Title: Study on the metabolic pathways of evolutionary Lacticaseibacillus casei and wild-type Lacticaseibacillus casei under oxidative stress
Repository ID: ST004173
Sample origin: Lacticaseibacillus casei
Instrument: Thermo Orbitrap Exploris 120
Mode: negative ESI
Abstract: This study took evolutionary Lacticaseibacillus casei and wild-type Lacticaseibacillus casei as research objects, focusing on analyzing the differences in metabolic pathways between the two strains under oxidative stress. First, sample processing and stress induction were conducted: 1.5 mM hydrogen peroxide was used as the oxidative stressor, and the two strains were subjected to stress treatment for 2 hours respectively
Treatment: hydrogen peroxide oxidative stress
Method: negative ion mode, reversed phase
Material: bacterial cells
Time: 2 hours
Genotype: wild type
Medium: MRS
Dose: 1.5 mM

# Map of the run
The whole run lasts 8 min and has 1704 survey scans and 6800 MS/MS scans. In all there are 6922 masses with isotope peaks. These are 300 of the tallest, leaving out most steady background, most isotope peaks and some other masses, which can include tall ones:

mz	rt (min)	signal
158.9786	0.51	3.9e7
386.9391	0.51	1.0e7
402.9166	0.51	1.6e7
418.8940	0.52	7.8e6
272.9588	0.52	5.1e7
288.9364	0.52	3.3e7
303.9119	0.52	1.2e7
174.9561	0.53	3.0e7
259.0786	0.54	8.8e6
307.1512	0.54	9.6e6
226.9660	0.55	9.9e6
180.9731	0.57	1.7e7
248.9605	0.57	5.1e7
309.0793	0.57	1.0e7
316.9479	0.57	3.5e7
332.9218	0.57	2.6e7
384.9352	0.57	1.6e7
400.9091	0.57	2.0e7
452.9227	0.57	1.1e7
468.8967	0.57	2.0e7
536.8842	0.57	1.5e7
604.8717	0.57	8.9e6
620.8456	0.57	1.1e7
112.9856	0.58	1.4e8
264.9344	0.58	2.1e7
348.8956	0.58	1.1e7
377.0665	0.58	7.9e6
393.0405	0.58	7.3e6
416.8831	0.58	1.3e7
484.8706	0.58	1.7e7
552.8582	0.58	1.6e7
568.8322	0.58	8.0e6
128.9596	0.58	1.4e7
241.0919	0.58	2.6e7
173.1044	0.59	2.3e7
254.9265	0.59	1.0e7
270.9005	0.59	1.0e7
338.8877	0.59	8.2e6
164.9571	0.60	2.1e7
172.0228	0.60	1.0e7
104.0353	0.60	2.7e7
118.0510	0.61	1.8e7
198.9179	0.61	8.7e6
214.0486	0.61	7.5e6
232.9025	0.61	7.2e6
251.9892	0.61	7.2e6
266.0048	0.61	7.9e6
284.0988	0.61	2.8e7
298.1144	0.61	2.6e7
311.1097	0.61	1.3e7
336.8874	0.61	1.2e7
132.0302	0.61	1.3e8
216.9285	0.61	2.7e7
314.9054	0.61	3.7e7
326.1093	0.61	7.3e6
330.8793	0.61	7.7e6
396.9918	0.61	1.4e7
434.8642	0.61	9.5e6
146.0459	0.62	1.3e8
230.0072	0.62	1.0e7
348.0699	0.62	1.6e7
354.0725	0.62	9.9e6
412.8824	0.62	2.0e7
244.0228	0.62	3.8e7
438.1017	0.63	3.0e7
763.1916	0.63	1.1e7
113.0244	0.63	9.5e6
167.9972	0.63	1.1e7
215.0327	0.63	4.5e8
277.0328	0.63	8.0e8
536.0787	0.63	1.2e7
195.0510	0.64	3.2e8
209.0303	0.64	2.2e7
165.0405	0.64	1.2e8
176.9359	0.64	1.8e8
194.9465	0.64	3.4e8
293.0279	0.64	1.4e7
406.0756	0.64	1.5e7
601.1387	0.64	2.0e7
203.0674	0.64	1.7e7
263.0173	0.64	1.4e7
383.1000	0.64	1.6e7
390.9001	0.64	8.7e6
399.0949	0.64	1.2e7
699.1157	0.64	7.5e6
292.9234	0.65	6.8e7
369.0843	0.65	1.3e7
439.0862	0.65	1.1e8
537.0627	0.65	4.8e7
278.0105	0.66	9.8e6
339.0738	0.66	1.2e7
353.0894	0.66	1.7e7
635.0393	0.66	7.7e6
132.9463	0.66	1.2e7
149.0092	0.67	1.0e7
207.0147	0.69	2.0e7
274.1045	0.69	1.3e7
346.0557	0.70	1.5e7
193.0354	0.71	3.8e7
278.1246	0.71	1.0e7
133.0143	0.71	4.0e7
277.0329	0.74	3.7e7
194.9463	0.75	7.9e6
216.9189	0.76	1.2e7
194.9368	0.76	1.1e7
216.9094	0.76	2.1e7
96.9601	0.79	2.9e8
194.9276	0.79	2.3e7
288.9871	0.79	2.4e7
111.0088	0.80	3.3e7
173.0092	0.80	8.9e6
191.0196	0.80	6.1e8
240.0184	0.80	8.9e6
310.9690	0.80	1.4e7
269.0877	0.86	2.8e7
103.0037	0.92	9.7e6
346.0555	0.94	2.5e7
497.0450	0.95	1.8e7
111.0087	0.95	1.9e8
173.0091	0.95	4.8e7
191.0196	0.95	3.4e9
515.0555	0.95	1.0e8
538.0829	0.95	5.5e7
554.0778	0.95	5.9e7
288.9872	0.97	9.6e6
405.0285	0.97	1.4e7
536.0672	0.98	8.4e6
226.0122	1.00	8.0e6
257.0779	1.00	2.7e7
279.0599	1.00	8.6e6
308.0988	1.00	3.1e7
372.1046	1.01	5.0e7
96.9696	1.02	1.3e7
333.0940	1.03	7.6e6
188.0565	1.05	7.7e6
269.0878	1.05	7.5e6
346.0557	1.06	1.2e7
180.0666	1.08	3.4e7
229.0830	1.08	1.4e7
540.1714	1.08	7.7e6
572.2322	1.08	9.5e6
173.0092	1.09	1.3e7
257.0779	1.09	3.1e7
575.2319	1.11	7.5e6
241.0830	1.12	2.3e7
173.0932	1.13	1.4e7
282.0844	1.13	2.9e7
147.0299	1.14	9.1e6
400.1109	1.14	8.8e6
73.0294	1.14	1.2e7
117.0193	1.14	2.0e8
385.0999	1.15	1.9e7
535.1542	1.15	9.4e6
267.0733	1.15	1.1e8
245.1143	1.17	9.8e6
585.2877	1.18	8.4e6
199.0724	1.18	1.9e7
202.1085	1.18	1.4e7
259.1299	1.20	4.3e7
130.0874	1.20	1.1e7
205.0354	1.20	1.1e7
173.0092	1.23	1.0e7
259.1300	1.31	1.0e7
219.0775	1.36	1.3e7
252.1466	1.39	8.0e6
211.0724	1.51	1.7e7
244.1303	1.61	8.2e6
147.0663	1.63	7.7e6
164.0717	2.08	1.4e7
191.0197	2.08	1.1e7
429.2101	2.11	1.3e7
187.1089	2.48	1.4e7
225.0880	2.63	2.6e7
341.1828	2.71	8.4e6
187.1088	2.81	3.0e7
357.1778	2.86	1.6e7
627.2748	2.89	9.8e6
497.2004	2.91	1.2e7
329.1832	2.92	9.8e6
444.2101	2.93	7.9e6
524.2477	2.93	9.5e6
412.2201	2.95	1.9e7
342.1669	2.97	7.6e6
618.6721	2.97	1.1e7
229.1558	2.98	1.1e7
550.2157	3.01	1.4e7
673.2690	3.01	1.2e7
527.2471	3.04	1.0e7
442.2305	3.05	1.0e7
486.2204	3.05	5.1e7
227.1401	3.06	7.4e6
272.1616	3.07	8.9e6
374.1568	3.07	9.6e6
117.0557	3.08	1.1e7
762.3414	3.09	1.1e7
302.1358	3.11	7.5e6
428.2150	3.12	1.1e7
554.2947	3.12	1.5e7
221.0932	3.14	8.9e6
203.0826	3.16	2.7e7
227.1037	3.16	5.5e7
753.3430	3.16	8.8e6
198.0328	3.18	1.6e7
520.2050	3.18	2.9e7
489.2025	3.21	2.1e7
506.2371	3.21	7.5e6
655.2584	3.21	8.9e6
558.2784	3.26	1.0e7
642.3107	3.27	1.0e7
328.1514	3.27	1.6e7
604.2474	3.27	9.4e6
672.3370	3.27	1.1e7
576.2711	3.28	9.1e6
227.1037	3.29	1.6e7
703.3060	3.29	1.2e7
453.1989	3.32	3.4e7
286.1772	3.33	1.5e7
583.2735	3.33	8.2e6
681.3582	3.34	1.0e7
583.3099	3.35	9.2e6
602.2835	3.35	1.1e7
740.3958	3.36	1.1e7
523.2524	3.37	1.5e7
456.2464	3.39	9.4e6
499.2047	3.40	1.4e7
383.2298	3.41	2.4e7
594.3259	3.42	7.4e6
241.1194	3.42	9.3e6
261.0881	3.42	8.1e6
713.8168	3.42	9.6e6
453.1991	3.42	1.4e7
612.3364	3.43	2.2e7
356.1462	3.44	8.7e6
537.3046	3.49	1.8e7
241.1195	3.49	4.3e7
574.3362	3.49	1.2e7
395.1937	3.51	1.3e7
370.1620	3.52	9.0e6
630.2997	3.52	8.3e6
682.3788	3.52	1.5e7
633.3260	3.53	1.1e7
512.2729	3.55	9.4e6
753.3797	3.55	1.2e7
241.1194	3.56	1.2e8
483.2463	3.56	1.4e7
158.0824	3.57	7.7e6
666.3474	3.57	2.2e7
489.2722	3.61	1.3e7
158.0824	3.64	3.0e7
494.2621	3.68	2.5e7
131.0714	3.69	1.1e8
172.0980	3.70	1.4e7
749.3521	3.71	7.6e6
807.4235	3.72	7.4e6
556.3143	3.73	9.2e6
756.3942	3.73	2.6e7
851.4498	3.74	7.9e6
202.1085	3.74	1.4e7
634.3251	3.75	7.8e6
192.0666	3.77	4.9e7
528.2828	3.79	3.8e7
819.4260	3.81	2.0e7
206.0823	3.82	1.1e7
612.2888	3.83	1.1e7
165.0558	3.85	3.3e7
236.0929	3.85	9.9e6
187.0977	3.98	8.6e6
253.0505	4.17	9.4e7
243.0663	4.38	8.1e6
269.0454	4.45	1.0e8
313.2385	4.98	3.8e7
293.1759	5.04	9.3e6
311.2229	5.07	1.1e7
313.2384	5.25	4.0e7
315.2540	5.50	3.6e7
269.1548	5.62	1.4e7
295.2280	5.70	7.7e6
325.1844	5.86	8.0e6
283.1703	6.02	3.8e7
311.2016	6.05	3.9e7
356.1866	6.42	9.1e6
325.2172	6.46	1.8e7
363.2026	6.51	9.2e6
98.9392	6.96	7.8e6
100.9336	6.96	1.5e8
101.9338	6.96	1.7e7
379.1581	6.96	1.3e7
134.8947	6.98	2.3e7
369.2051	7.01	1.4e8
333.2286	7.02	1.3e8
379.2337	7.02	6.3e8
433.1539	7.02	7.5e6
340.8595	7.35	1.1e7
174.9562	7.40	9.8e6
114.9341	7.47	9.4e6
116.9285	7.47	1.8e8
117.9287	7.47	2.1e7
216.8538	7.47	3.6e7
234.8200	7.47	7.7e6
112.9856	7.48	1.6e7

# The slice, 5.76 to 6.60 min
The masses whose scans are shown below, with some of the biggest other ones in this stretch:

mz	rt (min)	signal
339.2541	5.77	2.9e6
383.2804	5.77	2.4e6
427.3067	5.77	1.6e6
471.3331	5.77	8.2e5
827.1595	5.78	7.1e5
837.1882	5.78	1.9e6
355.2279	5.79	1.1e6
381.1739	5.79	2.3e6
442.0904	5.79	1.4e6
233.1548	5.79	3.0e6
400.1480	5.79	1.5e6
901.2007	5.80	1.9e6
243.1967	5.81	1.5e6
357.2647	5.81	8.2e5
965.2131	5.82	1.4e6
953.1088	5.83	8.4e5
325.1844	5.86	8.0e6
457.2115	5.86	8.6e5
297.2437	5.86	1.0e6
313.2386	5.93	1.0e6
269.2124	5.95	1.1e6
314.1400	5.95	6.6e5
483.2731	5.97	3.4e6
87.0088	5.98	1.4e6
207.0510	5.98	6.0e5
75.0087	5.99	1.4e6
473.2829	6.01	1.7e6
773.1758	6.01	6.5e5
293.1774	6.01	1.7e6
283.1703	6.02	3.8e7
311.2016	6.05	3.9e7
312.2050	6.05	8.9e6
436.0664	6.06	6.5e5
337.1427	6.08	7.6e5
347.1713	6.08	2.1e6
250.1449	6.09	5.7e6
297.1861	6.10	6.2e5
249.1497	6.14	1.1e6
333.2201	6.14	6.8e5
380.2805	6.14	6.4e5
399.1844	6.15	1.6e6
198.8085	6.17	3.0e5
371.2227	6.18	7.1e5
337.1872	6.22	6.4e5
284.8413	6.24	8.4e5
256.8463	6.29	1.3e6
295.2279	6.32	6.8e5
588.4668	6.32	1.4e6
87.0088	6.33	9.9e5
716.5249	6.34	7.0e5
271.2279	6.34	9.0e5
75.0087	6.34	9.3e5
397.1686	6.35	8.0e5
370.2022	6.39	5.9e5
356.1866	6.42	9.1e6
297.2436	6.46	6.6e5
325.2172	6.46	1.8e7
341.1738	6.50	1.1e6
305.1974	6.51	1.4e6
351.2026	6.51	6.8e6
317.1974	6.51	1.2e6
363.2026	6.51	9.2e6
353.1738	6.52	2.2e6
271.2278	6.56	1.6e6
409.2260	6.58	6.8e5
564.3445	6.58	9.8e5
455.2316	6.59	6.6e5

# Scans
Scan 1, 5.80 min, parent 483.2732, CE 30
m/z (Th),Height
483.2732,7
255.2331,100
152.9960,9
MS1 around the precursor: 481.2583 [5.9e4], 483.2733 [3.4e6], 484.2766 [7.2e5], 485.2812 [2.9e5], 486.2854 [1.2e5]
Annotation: [M-H]- of LPG 16:0, C22H45O9P (rule-based lipid annotation).
Peak assignments:
  152.9960 C3H6O5P-
  255.2331 C16H31O2-
  483.2732 C22H44O9P- (precursor)

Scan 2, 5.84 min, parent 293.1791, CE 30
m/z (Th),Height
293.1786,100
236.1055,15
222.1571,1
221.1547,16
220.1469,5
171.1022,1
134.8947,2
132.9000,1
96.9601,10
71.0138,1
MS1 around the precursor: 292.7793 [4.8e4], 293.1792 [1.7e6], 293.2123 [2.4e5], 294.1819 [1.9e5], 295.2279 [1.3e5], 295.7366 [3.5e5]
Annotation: Myristyl sulfate, C14H30O4S, [M-H]-, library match (level 2). SMILES CCCCCCCCCCCCCCOS(=O)(=O)O Chain isomers are possible. Class: Organic sulfuric acids and derivatives.
Peak assignments:
  71.0138 C3H3O2-
  96.9601 HO4S-
  221.1547 C14H21O2-
  293.1786 C14H29O4S- (precursor)

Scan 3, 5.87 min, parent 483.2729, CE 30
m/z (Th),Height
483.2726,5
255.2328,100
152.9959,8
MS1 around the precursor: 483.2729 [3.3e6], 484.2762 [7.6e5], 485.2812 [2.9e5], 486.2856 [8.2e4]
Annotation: [M-H]- of LPG 16:0, C22H45O9P (rule-based lipid annotation).
Peak assignments:
  152.9959 C3H6O5P-
  255.2328 C16H31O2-
  483.2726 C22H44O9P- (precursor)

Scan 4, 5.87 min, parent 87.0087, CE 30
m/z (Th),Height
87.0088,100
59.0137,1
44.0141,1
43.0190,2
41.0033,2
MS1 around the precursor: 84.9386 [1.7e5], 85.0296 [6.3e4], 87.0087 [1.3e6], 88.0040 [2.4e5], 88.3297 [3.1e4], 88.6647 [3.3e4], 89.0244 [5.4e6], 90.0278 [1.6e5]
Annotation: Ion formula C3H3O3-; adduct and structure open.
Peak assignments:
  41.0033 C2HO-
  43.0190 C2H3O-
  59.0137 C2H3O2-
  87.0088 C3H3O3- (precursor)

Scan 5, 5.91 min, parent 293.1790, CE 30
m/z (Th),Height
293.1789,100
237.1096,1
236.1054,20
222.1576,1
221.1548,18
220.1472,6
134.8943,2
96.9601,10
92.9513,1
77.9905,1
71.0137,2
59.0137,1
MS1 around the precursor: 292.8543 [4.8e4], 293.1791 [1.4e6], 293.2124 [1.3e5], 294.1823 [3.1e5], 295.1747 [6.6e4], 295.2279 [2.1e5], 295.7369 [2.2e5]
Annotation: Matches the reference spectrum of Myristyl sulfate. Formula C14H30O4S, ion [M-H]-, structure CCCCCCCCCCCCCCOS(=O)(=O)O. Chain isomers are possible. Compound class: Organic acids and derivatives / Organic sulfuric acids and derivatives.
Peak assignments:
  59.0137 C2H3O2-
  71.0137 C3H3O2-
  96.9601 HO4S-
  221.1548 C14H21O2-
  293.1789 C14H29O4S- (precursor)

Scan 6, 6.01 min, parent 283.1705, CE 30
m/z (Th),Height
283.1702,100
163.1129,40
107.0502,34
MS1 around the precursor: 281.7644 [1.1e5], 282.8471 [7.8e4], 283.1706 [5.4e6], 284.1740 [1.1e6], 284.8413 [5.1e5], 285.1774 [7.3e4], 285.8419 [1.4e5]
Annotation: Likely formula C19H24O2 ([M-H]-, ion C19H23O2-). Class: Benzene and substituted derivatives.
Structure candidates for C19H24O2 [M-H]-, most likely first:
  Cc1ccc(O)c(Cc2cc(C)cc(C(C)(C)C)c2O)c1 (47%)
  something else (53%)
Peak assignments:
  107.0502 C7H7O-
  163.1129 C11H15O-
  283.1702 C19H23O2- (precursor)

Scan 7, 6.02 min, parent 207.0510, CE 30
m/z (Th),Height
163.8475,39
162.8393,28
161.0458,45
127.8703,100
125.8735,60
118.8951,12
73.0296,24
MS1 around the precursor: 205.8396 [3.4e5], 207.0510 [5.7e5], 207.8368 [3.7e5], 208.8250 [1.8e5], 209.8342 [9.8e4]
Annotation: Ion formula C7H11O7-; adduct and structure open. Much of the strong signal is not assigned to this ion.

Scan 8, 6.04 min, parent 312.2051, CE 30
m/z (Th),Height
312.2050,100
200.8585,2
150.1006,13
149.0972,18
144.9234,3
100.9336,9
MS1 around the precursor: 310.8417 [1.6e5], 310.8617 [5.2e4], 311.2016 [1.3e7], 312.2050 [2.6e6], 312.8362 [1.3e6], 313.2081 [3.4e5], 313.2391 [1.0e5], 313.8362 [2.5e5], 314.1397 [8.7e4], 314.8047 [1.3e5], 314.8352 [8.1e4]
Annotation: Best ion formula, uncertain: C21H27O2-. The selected precursor is its M+1 isotope peak.

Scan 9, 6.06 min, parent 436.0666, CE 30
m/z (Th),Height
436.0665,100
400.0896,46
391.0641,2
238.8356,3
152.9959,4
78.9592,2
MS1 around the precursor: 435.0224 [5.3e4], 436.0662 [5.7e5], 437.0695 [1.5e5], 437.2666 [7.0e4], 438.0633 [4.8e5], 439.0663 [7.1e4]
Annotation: Neutral losses: HCl to 400.0896.

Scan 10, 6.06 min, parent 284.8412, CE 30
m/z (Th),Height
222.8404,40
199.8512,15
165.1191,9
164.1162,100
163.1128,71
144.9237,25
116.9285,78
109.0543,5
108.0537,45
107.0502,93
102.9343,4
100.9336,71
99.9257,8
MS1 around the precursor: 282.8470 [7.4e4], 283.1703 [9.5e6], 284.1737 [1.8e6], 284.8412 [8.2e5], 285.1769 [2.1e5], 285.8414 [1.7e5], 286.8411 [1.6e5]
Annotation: Reads as inorganic or metal-containing ion. A better scan would help confirm this. The spectrum may be mixed.

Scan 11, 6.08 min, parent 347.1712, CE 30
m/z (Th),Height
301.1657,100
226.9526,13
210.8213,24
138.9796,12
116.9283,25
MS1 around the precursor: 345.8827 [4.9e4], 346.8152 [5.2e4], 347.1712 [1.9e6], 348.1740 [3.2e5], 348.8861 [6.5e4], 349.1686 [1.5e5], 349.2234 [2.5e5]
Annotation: Ion formula C16H27O8-; adduct and structure open.
Peak assignments:
  301.1657 C15H25O6-

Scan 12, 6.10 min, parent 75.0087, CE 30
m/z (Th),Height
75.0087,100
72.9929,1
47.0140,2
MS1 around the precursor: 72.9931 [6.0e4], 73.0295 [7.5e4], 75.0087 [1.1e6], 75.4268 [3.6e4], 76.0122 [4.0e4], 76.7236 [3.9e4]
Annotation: Likely formula C2H4O3 ([M-H]-, ion C2H3O3-). A better scan would help confirm this.
Structure candidates for C2H4O3 [M-H]-, most likely first:
  Glycolic acid, O=C(O)CO (39%)
  Peracetic acid, CC(=O)OO (12%)
  oxirane-2,3-diol, OC1OC1O (8%)
  something else (41%)
Peak assignments:
  47.0140 CH3O2-
  75.0087 C2H3O3- (precursor)

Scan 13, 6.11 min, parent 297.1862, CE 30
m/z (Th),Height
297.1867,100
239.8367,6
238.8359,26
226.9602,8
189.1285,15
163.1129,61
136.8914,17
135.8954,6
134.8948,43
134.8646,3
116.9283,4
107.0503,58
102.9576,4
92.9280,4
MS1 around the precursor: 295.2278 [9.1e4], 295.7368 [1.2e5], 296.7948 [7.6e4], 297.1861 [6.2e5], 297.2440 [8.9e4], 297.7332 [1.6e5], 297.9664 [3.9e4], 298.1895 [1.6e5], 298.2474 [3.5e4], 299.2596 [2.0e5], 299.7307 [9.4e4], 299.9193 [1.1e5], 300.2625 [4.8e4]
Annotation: Likely formula C20H26O2 ([M-H]-, ion C20H25O2-). Class: Benzene and substituted derivatives.
Peak assignments:
  107.0503 C7H7O-
  163.1129 C11H15O-
  189.1285 C13H17O-
  297.1867 C20H25O2- (precursor)

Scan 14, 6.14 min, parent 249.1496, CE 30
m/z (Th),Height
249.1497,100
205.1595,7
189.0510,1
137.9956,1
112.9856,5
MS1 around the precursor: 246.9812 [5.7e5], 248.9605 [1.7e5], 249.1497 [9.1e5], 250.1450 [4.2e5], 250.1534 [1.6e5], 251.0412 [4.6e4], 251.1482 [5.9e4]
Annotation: Likely formula C15H22O3 ([M-H]-, ion C15H21O3-).
Peak assignments:
  205.1595 C14H21O-
  249.1497 C15H21O3- (precursor)

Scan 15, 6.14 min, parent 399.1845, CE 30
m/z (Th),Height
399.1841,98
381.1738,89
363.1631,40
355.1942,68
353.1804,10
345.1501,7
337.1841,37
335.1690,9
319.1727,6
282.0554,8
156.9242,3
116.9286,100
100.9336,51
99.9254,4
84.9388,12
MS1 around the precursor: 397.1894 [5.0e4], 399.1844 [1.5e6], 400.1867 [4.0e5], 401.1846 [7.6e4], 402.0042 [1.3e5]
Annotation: Neutral losses: H2O to 381.1738, 2 H2O to 363.1631, CO2 to 355.1942.

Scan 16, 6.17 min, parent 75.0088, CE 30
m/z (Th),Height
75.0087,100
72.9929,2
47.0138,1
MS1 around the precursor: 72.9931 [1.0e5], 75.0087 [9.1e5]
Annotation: Ion formula C2H3O3-; adduct and structure open. A better scan would help confirm this.

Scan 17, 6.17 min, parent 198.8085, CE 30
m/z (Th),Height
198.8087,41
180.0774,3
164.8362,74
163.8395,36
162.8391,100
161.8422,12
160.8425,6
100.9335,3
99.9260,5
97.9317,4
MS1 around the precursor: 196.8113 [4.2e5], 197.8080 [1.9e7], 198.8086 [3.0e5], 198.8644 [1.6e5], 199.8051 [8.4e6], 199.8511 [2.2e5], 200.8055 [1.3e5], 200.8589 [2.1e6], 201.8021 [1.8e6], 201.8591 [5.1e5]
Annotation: Reads as inorganic or metal-containing ion.

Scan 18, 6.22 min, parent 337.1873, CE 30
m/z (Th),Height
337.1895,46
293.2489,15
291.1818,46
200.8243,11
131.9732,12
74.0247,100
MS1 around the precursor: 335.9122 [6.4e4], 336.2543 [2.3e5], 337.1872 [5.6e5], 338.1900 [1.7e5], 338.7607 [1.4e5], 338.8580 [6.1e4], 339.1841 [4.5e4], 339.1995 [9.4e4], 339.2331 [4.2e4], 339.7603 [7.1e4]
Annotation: Neutral losses: CH2O2 to 291.1818. Small ions: 74.0247 C2H4NO2-. Possible markers: 74.0247 (glycinate).

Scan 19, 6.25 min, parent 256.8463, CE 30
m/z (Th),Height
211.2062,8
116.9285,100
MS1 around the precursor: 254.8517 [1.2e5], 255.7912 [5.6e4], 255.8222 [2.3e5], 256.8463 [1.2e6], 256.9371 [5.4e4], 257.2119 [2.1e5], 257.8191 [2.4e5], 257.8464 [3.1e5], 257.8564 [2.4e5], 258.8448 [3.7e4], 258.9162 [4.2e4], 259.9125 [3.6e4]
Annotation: Reads as inorganic or metal-containing ion.

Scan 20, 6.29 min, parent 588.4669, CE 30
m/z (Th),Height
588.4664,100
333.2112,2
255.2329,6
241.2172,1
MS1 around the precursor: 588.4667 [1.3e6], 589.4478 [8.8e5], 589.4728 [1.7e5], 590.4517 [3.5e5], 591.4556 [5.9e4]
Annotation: Best ion formula, uncertain: C33H66NO5S-.
Structure candidates for C33H67NO5S [M-H]-, most likely first:
  2-(hexadecanoylamino)-3-hydroxyheptadecane-1-sulfonic acid, CCCCCCCCCCCCCCCC(=O)NC(CS(=O)(=O)O)C(O)CCCCCCCCCCCCCC (21%)
  something else (79%)
Peak assignments:
  241.2172 C15H29O2-
  255.2329 C16H31O2-
  333.2112 C17H33O4S-
  588.4664 C33H66NO5S- (precursor)

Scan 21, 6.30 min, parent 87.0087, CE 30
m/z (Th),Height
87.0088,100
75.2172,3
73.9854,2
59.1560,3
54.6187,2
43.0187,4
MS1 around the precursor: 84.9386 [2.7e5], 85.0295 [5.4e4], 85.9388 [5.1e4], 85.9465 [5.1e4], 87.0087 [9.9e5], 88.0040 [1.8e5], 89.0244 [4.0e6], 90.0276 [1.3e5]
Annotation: Ion formula C3H3O3-; adduct and structure open. A better scan would help confirm this.

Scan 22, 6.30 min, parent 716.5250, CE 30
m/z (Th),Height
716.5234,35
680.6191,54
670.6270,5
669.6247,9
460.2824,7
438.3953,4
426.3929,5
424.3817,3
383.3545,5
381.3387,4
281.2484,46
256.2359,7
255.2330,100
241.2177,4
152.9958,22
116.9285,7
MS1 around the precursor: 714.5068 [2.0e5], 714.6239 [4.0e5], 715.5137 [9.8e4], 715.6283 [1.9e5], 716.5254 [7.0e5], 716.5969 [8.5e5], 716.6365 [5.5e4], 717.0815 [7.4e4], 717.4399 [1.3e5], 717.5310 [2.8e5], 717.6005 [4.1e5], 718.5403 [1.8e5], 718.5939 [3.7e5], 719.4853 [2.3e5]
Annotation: Likely formula C39H76NO8P ([M-H]-, ion C39H75NO8P-). Class: Glycerophospholipids. The spectrum may be mixed.
Structure candidates for C39H76NO8P [M-H]-, most likely first:
  LNAPE 16:0/N-18:1, CCCCCCCCC=CCCCCCCCC(=O)NCCOP(=O)(O)OCC(O)COC(=O)CCCCCCCCCCCCCCC (24%)
  CCCCCCC=CCCCCCCCCCC(=O)OCC(O)COP(=O)(O)OCCNC(=O)CCCCCCCCCCCCCCC (3%)
  something else (73%)
Peak assignments:
  152.9958 C3H6O5P-
  255.2330 C16H31O2-
  281.2484 C18H33O2-
  460.2824 C23H43NO6P-
  716.5234 C39H75NO8P- (precursor)

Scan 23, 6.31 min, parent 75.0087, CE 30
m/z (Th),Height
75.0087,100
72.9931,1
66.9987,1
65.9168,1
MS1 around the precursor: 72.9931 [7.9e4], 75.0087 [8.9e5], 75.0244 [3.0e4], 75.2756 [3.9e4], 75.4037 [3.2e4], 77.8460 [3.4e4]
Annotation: Likely formula C2H4O3 ([M-H]-, ion C2H3O3-).

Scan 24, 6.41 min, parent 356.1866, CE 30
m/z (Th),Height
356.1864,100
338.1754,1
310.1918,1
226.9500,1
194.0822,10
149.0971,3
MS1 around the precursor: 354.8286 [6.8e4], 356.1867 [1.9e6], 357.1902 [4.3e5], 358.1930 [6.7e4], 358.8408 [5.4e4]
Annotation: Likely formula C21H27NO4 ([M-H]-, ion C21H26NO4-). Class: Benzene and substituted derivatives.
Peak assignments:
  149.0971 C10H13O-
  194.0822 C10H12NO3-
  338.1754 C21H24NO3-
  356.1864 C21H26NO4- (precursor)

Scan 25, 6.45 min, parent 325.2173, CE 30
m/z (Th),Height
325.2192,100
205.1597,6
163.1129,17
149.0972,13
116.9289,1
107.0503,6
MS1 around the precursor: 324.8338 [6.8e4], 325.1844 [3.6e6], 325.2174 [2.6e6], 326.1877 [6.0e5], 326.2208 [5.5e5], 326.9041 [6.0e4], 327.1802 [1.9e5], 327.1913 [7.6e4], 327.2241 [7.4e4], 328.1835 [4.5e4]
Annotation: Ion formula C22H29O2-; adduct and structure open. Class: Benzene and substituted derivatives. May be an in-source fragment.
Peak assignments:
  107.0503 C7H7O-
  149.0972 C10H13O-
  163.1129 C11H15O-
  205.1597 C14H21O-
  325.2192 C22H29O2- (precursor)

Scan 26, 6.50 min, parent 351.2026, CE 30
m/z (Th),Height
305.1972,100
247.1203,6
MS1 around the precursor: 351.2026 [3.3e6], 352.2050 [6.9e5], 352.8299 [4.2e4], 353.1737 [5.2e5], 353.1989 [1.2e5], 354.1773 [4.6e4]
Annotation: Ion formula C16H31O8-; adduct and structure open.
Peak assignments:
  305.1972 C15H29O6-

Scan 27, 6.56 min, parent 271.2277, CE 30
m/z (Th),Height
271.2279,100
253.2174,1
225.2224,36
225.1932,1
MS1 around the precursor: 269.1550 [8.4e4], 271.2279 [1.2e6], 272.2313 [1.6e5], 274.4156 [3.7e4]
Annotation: Ion formula C16H31O3-; adduct and structure open. Class: Fatty Acyls.
Peak assignments:
  225.2224 C15H29O-
  271.2279 C16H31O3- (precursor)

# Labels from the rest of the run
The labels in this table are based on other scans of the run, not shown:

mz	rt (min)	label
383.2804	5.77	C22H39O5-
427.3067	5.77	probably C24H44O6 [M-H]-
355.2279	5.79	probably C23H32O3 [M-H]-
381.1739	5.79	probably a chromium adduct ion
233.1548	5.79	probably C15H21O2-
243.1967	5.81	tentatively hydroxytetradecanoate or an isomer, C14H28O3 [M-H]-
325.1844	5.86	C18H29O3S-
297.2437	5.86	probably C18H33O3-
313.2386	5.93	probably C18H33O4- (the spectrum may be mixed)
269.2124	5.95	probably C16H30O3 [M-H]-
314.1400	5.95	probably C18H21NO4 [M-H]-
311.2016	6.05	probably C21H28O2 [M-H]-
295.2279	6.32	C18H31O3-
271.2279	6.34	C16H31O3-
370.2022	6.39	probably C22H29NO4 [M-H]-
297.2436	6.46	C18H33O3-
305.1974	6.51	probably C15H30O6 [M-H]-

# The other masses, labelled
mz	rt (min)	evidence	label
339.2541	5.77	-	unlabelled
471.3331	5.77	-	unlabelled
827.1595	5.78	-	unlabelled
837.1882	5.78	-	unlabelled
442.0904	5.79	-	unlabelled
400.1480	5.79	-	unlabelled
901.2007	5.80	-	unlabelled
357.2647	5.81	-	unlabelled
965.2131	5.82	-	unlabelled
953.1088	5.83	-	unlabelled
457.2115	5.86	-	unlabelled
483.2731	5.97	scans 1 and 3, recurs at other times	LPG 16:0, C22H45O9P [M-H]- (perhaps background, or a peak's tail)
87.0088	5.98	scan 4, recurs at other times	C3H3O3- (perhaps background, or a peak's tail)
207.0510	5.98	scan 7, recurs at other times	probably C7H11O7- (the spectrum may be mixed) (perhaps background, or a peak's tail)
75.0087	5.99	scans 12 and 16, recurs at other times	probably C2H4O3 [M-H]- (perhaps background, or a peak's tail)
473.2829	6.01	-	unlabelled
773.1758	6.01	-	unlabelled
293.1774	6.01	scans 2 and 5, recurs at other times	putatively Myristyl sulfate or an isomer, C14H30O4S [M-H]-, usually a lab contaminant (perhaps background, or a peak's tail)
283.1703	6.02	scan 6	probably C19H24O2 [M-H]-
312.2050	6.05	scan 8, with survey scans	probably an isotope peak of 311.2016
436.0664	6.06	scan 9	unlabelled
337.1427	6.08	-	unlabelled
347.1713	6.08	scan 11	C16H27O8-
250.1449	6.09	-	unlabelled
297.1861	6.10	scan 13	probably C20H26O2 [M-H]-
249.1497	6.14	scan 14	probably C15H22O3 [M-H]-
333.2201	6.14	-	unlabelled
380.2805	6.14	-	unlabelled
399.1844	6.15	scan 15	unlabelled
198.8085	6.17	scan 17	probably an inorganic or metal-containing ion
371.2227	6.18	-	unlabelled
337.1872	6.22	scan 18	unlabelled
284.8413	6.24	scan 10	probably an inorganic or metal-containing ion
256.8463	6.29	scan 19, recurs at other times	probably an inorganic or metal-containing ion (perhaps background, or a peak's tail)
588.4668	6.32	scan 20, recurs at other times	tentatively C33H66NO5S- (perhaps background, or a peak's tail)
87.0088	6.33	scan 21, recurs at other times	probably C3H3O3- (perhaps background, or a peak's tail)
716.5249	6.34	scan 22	probably C39H76NO8P [M-H]- (the spectrum may be mixed)
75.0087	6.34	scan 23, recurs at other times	probably C2H4O3 [M-H]- (perhaps background, or a peak's tail)
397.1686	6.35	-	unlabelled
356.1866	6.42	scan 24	probably C21H27NO4 [M-H]-
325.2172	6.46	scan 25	C22H29O2-
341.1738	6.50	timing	probably [M+Cl]- of the molecule that gives 305.1974 (C15H30O6)
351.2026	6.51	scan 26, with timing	probably [M+HCOO]- of the molecule that gives 305.1974 (C15H30O6)
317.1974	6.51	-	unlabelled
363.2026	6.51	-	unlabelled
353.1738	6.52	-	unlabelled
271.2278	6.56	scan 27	C16H31O3-
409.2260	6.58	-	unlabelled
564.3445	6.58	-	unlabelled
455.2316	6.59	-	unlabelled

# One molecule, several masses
- At 6.51 min, 3 masses probably come from one molecule, C15H30O6: 305.1974 [M-H]-, 351.2026 [M+HCOO]- and 341.1738 [M+Cl]-.